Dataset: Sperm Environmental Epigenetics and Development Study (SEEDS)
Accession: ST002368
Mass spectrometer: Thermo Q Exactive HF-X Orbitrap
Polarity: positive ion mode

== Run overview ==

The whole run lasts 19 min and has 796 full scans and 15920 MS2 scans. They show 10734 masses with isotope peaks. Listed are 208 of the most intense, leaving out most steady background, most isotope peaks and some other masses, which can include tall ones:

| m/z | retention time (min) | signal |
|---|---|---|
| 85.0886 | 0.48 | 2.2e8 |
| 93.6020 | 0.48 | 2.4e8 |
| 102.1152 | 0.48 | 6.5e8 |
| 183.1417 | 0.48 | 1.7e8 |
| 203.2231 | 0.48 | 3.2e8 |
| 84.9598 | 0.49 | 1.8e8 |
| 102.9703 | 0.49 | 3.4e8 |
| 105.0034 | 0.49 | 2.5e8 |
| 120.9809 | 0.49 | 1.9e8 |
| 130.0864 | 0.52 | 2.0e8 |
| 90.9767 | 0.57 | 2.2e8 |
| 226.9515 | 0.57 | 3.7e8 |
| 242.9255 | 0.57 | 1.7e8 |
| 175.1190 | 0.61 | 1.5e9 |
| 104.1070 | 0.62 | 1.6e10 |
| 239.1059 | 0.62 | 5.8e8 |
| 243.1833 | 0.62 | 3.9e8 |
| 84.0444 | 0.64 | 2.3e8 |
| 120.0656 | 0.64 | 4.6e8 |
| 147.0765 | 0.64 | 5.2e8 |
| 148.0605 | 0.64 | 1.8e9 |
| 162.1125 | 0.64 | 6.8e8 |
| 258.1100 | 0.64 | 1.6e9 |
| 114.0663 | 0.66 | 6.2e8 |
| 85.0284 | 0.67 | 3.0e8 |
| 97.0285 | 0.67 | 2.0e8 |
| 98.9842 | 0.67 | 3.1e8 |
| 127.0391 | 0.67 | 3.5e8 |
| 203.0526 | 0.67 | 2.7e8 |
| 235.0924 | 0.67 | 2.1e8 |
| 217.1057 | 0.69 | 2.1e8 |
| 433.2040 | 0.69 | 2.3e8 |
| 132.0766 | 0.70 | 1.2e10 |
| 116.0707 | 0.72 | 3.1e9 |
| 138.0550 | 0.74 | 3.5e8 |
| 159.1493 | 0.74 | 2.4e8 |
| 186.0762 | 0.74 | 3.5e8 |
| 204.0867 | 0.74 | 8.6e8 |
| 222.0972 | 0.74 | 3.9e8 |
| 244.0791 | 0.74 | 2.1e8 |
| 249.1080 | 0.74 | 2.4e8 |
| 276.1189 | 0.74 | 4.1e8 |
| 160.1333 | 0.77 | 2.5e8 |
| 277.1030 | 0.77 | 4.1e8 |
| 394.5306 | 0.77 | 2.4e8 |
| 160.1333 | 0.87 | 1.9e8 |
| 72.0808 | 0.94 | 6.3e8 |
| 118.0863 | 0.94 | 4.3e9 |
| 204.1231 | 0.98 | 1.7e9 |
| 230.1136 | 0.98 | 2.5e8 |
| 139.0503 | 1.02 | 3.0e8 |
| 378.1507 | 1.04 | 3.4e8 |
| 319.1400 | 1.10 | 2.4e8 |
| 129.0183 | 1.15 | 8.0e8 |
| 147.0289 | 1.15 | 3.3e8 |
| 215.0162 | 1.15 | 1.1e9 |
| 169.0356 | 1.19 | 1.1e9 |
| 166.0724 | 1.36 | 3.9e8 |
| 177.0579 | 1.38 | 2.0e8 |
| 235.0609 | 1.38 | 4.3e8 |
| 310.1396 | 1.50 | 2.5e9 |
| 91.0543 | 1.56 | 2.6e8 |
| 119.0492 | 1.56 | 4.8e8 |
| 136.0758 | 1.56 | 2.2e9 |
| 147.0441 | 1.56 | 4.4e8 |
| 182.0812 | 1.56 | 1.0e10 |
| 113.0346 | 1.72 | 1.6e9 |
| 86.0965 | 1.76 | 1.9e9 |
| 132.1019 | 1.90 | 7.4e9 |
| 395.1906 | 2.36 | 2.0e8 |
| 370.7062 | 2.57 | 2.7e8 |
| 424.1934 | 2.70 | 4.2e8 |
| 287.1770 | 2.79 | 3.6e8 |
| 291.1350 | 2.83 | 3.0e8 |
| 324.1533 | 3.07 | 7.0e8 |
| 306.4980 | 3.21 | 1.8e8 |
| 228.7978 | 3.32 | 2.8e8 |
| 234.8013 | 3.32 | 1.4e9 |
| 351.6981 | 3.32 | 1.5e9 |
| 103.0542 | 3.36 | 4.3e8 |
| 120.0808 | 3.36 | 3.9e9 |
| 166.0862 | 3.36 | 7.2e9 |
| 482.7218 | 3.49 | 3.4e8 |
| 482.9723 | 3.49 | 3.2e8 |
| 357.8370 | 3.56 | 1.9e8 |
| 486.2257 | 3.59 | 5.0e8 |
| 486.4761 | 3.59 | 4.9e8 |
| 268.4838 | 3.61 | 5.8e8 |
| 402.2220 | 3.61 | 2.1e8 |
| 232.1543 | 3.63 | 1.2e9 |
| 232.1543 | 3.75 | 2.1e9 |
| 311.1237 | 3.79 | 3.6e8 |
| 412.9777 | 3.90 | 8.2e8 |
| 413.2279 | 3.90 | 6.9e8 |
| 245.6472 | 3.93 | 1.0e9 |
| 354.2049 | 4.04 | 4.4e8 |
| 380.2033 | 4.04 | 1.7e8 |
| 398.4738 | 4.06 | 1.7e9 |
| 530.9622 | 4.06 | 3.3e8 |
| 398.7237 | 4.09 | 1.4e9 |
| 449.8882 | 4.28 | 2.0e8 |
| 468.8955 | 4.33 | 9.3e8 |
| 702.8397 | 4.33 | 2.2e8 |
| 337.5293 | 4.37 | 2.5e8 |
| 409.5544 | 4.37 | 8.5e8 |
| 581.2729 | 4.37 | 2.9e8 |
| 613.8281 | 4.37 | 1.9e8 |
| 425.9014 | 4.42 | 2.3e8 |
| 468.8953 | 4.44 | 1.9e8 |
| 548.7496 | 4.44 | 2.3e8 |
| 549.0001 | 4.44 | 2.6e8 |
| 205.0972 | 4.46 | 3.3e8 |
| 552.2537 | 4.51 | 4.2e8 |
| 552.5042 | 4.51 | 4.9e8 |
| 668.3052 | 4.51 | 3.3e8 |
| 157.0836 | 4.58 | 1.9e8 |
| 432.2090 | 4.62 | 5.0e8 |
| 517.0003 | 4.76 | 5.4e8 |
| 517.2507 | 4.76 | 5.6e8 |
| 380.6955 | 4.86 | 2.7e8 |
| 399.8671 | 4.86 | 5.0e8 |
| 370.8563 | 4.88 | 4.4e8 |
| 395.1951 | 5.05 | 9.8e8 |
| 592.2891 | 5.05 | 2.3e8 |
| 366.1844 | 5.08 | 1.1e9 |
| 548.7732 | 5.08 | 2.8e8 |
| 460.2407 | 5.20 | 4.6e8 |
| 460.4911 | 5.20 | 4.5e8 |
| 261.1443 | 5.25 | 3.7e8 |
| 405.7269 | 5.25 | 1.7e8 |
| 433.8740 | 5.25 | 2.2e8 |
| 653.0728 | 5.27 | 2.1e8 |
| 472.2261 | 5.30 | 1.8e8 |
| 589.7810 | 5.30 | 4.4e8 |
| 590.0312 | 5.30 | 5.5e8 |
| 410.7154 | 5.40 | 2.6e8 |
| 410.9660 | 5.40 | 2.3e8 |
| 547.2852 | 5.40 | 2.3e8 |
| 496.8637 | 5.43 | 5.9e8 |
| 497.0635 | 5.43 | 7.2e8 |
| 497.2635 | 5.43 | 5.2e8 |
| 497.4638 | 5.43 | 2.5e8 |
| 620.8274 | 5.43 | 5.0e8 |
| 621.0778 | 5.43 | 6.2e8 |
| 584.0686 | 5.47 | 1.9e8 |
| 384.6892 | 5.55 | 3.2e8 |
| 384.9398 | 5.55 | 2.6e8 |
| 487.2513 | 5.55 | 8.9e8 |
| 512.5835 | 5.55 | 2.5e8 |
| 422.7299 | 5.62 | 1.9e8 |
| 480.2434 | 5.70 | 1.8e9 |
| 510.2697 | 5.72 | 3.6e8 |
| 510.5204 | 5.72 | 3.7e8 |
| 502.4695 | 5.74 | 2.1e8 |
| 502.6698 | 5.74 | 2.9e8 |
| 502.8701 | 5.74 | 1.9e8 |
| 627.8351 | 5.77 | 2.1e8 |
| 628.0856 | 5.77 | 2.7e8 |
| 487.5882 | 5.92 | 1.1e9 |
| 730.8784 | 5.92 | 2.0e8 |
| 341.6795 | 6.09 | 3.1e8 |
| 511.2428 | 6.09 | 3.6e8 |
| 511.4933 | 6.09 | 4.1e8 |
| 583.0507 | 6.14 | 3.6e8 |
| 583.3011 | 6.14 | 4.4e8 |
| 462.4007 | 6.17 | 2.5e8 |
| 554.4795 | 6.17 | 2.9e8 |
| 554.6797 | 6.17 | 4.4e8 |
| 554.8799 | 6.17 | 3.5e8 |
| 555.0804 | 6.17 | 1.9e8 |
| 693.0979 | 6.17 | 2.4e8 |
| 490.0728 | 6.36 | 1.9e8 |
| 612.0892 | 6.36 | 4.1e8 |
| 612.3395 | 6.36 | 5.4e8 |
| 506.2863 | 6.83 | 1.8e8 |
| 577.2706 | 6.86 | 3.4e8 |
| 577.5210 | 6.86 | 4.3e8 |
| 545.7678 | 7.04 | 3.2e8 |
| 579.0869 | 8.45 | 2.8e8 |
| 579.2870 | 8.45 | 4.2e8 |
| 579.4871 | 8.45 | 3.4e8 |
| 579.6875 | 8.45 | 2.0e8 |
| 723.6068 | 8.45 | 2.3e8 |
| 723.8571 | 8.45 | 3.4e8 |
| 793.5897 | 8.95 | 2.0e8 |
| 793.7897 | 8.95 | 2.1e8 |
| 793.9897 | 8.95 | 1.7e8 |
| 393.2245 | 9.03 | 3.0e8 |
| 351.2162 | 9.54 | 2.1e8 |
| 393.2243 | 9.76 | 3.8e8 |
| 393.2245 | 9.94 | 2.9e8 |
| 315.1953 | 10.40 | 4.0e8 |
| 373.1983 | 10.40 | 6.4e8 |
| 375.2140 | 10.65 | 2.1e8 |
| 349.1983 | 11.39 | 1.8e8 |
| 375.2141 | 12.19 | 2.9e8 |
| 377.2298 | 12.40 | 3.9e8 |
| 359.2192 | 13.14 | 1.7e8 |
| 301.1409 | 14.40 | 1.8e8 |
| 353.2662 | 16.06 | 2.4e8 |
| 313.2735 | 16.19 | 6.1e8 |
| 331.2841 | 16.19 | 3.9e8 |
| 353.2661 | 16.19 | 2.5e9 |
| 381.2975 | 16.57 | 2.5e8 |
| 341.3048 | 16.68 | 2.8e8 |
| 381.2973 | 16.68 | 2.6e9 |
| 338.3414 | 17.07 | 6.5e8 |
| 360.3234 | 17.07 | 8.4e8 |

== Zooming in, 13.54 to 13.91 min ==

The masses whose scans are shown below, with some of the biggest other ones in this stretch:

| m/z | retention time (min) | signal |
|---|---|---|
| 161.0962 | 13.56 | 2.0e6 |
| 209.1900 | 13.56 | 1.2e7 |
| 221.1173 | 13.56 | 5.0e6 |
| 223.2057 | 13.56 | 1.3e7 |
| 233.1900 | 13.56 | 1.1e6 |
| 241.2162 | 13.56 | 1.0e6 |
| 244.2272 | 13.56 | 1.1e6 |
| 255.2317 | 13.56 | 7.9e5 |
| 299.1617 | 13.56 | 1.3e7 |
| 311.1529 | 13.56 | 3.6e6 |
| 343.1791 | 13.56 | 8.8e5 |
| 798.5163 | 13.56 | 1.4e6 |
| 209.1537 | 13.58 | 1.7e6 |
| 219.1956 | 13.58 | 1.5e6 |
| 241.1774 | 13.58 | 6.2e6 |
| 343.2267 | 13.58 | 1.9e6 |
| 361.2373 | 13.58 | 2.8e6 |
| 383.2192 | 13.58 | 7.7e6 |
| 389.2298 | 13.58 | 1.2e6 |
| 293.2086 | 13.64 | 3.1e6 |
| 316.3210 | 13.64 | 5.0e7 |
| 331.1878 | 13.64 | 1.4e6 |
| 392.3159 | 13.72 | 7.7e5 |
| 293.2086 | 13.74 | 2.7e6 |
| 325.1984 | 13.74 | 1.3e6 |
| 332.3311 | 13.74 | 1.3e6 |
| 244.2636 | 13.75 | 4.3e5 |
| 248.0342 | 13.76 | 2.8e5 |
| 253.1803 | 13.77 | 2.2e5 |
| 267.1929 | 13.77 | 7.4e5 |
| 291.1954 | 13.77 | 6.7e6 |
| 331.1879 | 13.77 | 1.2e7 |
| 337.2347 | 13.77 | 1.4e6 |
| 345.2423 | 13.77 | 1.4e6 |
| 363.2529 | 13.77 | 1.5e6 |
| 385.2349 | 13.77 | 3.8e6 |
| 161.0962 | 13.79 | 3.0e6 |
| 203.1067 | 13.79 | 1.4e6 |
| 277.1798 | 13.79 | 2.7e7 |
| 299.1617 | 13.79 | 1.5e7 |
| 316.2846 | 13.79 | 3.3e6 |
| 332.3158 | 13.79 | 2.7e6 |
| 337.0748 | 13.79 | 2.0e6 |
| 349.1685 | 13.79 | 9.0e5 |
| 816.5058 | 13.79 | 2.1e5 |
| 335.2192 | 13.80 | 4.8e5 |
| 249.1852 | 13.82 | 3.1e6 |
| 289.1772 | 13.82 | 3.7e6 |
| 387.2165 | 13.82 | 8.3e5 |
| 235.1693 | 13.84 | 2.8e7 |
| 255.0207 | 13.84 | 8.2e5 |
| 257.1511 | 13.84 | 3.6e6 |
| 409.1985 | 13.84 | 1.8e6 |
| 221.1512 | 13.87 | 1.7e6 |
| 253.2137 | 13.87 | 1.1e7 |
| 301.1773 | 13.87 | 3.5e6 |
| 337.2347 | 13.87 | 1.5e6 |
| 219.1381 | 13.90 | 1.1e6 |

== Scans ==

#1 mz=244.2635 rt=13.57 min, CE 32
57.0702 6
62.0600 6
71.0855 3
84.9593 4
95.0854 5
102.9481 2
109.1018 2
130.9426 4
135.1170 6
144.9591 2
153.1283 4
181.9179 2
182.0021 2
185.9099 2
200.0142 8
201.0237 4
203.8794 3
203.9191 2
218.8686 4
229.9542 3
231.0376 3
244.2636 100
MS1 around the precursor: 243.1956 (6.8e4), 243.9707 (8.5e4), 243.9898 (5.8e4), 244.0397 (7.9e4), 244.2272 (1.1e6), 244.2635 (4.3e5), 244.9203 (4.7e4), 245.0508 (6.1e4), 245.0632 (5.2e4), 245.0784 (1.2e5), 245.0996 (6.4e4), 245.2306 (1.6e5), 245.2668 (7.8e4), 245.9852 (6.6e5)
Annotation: Ion formula C15H34NO+; adduct and structure open. This scan alone may not settle the call. The spectrum may be mixed.

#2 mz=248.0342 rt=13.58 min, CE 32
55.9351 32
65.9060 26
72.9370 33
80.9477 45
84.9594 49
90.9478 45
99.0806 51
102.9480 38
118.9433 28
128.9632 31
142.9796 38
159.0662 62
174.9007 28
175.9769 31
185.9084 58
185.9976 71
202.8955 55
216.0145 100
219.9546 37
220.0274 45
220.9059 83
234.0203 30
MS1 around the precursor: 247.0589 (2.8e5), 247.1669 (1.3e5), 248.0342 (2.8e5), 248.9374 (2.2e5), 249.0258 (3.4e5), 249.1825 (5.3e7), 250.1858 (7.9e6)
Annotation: Reads as inorganic or metal-containing ion.

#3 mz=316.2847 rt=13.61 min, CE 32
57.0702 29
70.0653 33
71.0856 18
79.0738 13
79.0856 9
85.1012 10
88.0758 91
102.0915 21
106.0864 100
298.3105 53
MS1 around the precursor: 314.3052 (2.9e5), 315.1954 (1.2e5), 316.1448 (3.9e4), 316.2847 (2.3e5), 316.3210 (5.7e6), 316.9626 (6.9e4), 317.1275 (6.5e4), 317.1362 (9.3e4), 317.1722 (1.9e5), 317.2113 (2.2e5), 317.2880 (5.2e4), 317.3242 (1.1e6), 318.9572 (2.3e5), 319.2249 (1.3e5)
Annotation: C18H38NO3+; most likely C18H37NO3 as [M+H]+. No structure assigned. The spectrum may be mixed.
Chance of each structure for C18H37NO3 [M+H]+:
- N,N-bis(2-hydroxyethyl)tetradecanamide, CCCCCCCCCCCCCC(=O)N(CCO)CCO 50%
- something else 50%

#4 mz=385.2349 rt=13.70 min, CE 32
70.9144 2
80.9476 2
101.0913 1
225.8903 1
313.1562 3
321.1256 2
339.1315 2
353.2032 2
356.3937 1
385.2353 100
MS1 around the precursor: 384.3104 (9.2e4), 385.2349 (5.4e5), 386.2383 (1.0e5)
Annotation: Best ion formula, uncertain: C22H34NaO4+. This scan alone may not settle the call.

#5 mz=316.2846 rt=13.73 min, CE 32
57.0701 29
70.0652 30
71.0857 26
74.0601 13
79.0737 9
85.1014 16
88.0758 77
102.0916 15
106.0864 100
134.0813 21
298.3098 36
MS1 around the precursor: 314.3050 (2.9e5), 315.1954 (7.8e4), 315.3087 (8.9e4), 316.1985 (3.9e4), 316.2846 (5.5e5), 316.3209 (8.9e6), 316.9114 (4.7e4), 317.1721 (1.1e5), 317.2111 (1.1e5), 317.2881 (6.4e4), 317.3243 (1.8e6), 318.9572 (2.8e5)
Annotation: Ion formula C18H38NO3+; adduct and structure open.
Chance of each structure for C18H37NO3 [M+H]+:
- N,N-bis(2-hydroxyethyl)tetradecanamide, CCCCCCCCCCCCCC(=O)N(CCO)CCO 25%
- something else 75%

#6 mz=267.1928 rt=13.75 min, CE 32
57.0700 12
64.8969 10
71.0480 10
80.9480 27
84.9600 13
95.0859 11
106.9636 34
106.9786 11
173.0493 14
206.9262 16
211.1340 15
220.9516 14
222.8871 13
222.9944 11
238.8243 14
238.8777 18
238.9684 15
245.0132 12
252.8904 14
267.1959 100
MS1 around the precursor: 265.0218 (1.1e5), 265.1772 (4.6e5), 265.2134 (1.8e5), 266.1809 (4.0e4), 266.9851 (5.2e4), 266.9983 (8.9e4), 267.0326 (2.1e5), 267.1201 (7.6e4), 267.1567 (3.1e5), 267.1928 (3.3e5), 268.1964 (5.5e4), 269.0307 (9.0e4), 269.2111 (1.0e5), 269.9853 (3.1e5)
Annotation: Reads as inorganic or metal-containing ion. The spectrum may be mixed.

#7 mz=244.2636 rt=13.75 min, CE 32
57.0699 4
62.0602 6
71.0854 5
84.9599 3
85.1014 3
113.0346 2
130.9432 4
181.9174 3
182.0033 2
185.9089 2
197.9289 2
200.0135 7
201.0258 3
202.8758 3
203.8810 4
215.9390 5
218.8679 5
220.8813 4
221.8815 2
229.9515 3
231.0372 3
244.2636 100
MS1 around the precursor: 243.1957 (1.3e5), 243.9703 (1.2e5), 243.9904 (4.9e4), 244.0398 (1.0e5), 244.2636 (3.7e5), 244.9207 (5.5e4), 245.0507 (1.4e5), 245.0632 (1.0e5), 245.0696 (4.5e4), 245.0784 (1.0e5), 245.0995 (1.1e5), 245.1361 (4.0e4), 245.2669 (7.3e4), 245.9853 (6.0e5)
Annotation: C15H34NO+; most likely C15H33NO as [M+H]+. No structure assigned.

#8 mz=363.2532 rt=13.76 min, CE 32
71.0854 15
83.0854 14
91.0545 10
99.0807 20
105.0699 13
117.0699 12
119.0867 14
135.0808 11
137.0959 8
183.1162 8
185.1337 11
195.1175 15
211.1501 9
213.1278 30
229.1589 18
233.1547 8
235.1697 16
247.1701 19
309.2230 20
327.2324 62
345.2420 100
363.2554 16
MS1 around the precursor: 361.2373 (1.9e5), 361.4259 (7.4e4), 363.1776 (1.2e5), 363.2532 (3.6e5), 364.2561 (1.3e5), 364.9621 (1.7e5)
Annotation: Ion formula C22H35O4+; adduct and structure open.

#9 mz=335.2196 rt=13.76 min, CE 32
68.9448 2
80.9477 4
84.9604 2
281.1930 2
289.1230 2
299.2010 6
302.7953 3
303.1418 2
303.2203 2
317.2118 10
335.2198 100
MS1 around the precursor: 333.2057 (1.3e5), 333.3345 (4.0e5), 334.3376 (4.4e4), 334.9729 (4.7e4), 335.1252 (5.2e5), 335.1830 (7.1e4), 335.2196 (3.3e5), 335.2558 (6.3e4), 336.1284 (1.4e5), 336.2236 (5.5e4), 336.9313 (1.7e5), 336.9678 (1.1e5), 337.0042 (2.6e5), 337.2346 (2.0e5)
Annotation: Best ion formula, uncertain: C18H32NaO4+. This scan alone may not settle the call. The spectrum may be mixed.

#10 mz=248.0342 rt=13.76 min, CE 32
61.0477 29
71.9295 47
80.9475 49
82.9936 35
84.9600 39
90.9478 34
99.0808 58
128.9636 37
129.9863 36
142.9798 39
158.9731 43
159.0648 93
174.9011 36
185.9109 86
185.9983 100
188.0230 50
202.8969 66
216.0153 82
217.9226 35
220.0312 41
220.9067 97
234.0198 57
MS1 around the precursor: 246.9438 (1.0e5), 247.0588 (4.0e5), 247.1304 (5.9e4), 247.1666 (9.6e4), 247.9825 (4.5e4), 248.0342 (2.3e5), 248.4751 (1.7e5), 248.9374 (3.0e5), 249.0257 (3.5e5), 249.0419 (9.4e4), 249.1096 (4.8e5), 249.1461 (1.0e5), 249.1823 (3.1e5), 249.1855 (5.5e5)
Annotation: Reads as inorganic or metal-containing ion. The spectrum may be mixed.

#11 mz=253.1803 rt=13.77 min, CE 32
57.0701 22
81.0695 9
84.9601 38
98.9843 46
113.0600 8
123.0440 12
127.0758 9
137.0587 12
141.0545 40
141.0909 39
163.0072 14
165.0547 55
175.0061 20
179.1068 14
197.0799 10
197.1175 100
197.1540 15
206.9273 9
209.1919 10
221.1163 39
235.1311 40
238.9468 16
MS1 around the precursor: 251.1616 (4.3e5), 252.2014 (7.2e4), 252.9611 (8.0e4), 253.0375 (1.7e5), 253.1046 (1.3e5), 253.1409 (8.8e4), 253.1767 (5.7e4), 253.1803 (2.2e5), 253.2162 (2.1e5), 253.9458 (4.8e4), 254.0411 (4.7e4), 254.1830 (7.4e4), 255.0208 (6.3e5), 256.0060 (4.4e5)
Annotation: Mass differences fit C4H8 to 197.1175. Best ion formula, uncertain: C15H25O3+. Another ion of the same compound would help confirm this. The spectrum may be mixed.

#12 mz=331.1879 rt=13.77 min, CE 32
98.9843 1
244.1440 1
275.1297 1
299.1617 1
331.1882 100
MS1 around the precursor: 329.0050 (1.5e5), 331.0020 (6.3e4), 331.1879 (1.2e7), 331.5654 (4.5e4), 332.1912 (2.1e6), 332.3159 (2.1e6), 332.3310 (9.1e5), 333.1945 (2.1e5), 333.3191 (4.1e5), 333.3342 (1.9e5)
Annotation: Mass differences fit CH4O to 299.1617. Best ion formula, uncertain: C18H28NaO4+.

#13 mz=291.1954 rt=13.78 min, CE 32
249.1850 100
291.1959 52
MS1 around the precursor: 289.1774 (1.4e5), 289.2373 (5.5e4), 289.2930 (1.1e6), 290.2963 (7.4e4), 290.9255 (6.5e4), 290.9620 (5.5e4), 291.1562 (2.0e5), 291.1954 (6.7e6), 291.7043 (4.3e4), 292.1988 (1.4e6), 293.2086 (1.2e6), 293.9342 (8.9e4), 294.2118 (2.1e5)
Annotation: Ion formula C18H27O3+; adduct and structure open.

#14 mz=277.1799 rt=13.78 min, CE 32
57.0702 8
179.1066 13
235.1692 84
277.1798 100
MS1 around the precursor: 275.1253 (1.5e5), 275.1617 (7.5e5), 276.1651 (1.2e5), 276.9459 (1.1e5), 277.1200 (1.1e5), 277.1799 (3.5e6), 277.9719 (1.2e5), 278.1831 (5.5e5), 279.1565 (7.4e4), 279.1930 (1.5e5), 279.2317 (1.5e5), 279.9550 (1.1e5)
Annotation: Ion formula C17H25O3+; adduct and structure open.

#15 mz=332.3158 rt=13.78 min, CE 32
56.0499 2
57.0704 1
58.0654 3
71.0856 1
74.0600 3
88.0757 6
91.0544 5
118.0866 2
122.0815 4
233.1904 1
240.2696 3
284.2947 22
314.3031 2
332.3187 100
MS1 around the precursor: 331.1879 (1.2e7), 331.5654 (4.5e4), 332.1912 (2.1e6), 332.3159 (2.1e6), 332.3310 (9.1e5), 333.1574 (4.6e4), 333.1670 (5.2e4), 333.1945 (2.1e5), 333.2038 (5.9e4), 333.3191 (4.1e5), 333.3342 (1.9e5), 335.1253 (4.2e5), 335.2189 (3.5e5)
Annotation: Fragments with one fitting formula: 122.0815 C4H12NO3+, 91.0544 C7H7+, 88.0757 C4H10NO+, 74.0600 C3H8NO+, 58.0654 C3H8N+. Often a marker: 91.0544 (benzyl or tropylium); isomers are possible. Formula candidates: C19H42NO3+ 0.95. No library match. The spectrum may be mixed.

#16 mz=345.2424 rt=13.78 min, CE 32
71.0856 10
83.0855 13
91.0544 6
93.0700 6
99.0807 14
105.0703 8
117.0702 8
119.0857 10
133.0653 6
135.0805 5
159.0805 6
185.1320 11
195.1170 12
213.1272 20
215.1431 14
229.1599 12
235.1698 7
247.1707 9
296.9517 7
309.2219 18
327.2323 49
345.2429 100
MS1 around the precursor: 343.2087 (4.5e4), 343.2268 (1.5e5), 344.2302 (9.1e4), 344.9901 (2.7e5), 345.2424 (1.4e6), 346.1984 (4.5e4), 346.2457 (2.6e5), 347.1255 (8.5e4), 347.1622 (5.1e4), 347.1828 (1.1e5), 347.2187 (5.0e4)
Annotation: Appears at about the same time as scan 8, and together they fit one molecule, C22H34O4, as [M+H]+ there and [M+H-H2O]+ here. That would make the ion C22H33O3+.

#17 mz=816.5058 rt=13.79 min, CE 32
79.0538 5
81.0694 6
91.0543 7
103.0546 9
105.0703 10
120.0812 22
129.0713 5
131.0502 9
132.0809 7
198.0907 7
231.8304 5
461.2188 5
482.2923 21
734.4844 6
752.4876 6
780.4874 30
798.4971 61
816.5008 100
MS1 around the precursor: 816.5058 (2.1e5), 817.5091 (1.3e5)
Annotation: Mass differences fit H2O to 798.4971, 2 H2O to 780.4874. Fragments with one fitting formula: 132.0809 C9H10N+, 120.0812 C8H10N+, 105.0703 C8H9+, 103.0546 C8H7+, 91.0543 C7H7+. Often a marker: 120.0812 (phenylalanine immonium); isomers are possible. Formula: undetermined. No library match.

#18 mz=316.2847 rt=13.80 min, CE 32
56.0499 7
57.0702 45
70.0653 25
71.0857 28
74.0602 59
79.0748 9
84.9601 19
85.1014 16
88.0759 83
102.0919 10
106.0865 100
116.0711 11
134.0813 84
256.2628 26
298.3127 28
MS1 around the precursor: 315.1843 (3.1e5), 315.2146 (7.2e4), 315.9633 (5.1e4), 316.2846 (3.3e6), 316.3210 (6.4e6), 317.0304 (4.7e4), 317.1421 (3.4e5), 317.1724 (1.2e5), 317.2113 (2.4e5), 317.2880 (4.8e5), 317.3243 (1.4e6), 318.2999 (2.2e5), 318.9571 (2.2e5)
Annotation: C18H38NO3+; most likely C18H37NO3 as [M+H]+. No structure assigned. The spectrum may be mixed.

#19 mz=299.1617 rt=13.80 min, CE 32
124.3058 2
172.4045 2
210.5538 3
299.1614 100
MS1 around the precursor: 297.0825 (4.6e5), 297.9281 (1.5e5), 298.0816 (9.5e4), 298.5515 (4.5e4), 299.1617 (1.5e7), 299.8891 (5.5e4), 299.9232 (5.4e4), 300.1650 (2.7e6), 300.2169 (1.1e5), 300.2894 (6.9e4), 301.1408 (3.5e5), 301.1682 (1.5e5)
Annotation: Elutes with scan 12, which has this ion among its fragments, so it may be a piece formed before the scan. Going by this scan only: Ion formula C17H24NaO3+; adduct and structure open. This scan alone may not settle the call.

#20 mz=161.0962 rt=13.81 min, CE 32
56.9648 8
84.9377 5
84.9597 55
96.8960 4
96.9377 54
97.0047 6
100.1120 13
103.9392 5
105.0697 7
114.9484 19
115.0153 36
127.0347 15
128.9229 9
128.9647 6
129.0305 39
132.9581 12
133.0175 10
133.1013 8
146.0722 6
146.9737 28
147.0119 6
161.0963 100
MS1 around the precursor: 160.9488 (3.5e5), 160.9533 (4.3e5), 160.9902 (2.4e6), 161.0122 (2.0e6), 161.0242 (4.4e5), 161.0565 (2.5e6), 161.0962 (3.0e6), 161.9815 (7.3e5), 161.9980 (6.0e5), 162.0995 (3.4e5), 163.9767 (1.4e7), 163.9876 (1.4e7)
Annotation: Best ion formula, uncertain: C11H13O+. Possibly formed in the source. Some main peaks are unassigned, so the spectrum may be mixed. The spectrum may be mixed.

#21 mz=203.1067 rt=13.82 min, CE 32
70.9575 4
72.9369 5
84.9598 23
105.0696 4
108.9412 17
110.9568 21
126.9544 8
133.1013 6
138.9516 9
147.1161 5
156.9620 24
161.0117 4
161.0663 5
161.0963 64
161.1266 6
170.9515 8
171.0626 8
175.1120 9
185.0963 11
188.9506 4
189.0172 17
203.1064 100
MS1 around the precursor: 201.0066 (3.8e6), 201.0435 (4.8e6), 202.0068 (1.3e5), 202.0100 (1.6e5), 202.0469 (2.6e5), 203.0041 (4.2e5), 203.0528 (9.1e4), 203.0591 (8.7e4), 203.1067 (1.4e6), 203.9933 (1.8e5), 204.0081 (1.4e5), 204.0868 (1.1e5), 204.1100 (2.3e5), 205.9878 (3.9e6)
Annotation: Mass differences fit H2O to 185.0963, CO to 175.1120, C2H2O to 161.0963. Best ion formula, uncertain: C13H15O2+.

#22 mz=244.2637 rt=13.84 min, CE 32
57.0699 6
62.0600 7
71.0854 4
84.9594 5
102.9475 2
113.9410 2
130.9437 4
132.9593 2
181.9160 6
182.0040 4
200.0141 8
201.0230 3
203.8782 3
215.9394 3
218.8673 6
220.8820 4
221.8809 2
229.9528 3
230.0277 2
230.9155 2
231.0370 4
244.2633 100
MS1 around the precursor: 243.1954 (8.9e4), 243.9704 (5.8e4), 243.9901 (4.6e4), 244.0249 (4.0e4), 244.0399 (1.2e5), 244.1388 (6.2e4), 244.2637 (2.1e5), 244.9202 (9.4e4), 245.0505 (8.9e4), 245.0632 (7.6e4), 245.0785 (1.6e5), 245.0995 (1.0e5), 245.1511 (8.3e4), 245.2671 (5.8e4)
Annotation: C15H34NO+; most likely C15H33NO as [M+H]+. No structure assigned. The spectrum may be mixed.

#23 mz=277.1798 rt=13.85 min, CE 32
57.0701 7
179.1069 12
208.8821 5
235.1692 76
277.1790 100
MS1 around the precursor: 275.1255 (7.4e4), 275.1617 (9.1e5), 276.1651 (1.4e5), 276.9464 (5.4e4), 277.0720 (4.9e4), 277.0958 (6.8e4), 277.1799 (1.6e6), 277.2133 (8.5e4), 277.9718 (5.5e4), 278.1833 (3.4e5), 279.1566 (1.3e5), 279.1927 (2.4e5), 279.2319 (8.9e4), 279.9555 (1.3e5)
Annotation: Mass differences fit C2H2O to 235.1692. Best ion formula, uncertain: C17H25O3+. This scan alone may not settle the call.

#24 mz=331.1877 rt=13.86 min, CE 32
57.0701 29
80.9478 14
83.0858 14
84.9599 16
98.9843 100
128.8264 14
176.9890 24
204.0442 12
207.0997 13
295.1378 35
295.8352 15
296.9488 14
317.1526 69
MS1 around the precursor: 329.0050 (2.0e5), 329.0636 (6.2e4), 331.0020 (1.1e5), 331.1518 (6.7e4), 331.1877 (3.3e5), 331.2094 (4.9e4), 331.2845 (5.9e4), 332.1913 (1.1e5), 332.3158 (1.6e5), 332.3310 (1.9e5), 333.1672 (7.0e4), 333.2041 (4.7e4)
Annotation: Fragments with one fitting formula: 83.0858 C6H11+, 57.0701 C4H9+. Formula: undetermined. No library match.

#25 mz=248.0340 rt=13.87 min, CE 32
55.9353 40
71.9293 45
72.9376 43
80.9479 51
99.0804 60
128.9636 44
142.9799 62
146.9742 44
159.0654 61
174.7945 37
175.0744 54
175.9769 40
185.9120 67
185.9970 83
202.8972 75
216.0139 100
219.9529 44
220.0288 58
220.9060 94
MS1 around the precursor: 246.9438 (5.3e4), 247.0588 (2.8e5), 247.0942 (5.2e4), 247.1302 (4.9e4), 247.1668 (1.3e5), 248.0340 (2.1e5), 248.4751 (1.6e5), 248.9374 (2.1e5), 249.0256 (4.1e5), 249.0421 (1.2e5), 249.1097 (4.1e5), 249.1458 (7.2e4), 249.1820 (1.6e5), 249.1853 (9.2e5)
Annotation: Reads as inorganic or metal-containing ion.

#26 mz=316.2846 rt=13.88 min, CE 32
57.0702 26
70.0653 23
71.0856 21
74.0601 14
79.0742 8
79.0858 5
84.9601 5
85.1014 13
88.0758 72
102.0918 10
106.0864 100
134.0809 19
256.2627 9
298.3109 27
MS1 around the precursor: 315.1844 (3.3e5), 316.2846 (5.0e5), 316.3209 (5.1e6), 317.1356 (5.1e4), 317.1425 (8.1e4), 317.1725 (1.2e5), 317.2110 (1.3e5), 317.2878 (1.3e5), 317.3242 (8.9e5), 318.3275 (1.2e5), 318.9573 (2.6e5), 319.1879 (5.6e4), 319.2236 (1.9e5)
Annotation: Ion formula C18H38NO3+; adduct and structure open.
Chance of each structure for C18H37NO3 [M+H]+:
- N,N-bis(2-hydroxyethyl)tetradecanamide, CCCCCCCCCCCCCC(=O)N(CCO)CCO 25%
- something else 75%

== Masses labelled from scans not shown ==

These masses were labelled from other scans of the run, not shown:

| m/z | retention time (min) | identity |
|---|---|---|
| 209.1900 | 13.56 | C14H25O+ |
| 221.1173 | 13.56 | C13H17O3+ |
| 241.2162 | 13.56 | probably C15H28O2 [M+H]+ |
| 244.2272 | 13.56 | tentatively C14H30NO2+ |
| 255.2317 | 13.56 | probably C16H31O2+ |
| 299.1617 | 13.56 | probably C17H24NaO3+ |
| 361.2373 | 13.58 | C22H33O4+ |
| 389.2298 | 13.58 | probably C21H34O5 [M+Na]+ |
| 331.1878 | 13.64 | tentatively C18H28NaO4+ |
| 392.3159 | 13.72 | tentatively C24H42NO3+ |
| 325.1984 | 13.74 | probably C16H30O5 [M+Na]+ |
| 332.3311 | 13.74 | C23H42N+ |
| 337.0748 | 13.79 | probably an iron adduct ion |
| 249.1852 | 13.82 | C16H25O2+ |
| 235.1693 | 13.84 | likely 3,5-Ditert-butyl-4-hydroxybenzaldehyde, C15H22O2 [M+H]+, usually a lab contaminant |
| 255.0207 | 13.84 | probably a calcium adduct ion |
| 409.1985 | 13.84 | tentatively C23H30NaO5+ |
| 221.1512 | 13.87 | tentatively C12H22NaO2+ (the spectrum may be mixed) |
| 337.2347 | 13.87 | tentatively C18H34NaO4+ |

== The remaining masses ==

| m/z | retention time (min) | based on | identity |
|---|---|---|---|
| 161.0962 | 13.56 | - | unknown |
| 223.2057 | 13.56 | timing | probably [M+H-H2O]+ of the molecule that gives 241.2162 (C15H28O2) |
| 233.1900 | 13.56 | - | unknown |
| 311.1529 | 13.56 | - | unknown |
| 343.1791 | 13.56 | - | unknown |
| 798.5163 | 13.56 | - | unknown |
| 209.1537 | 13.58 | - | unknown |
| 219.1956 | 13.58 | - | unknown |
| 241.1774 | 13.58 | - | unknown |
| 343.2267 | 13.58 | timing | probably [M+H-H2O]+ of the molecule that gives 361.2373 (C22H32O4) |
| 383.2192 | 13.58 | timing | probably [M+Na]+ of the molecule that gives 361.2373 (C22H32O4) |
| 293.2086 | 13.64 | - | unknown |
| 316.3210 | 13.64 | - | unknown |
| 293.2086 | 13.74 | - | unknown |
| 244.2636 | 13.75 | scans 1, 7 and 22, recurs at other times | probably C15H33NO [M+H]+ (perhaps background, or a peak's tail) |
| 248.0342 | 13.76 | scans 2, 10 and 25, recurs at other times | probably an inorganic or metal-containing ion (perhaps background, or a peak's tail) |
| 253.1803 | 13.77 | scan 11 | tentatively C15H25O3+ (the spectrum may be mixed) |
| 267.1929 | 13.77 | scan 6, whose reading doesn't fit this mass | unknown |
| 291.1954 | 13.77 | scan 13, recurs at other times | C18H27O3+ (perhaps background, or a peak's tail) |
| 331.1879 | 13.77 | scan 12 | tentatively C18H28NaO4+ |
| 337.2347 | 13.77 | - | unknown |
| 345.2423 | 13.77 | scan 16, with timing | probably [M+H-H2O]+ of the molecule that gives 363.2529 (C22H34O4) |
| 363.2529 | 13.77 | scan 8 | C22H35O4+, which with 385.2349 and 345.2423 fits [M+H]+ of C22H34O4 |
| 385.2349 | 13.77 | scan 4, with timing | probably [M+Na]+ of the molecule that gives 363.2529 (C22H34O4) |
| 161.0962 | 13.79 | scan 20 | tentatively C11H13O+ (the spectrum may be mixed) |
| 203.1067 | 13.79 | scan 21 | tentatively C13H15O2+ |
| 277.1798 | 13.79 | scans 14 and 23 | C17H25O3+ |
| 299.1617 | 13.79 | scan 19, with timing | C17H24NaO3+, probably an in-source fragment of the molecule that gives 331.1879 (tentatively C18H28NaO4+) |
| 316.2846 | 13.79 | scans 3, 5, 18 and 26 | probably C18H37NO3 [M+H]+ (the spectrum may be mixed) |
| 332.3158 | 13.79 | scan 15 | unknown |
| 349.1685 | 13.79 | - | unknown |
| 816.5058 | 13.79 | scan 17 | unknown |
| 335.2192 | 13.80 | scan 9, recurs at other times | tentatively C18H32NaO4+ (the spectrum may be mixed) (perhaps background, or a peak's tail) |
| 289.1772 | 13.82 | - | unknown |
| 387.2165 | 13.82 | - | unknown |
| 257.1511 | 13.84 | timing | probably [M+Na]+ of the molecule that gives 235.1693 (likely 3,5-Ditert-butyl-4-hydroxybenzaldehyde), usually a lab contaminant |
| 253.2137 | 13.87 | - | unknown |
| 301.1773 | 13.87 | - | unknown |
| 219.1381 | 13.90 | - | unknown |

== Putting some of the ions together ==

- At 13.56 min, 2 masses probably come from one molecule, C15H28O2: 241.2162 [M+H]+ and 223.2057 [M+H-H2O]+.
- At 13.58 min, 3 masses probably come from one molecule, C22H32O4: 361.2373 [M+H]+, 383.2192 [M+Na]+ and 343.2267 [M+H-H2O]+.
- At 13.77 min, 3 masses probably come from one molecule, C22H34O4: 363.2529 [M+H]+, 385.2349 [M+Na]+ and 345.2423 [M+H-H2O]+.
- At 13.84 min, 2 masses probably come from one molecule, likely 3,5-Ditert-butyl-4-hydroxybenzaldehyde (C15H22O2), usually a lab contaminant: 235.1693 [M+H]+ and 257.1511 [M+Na]+.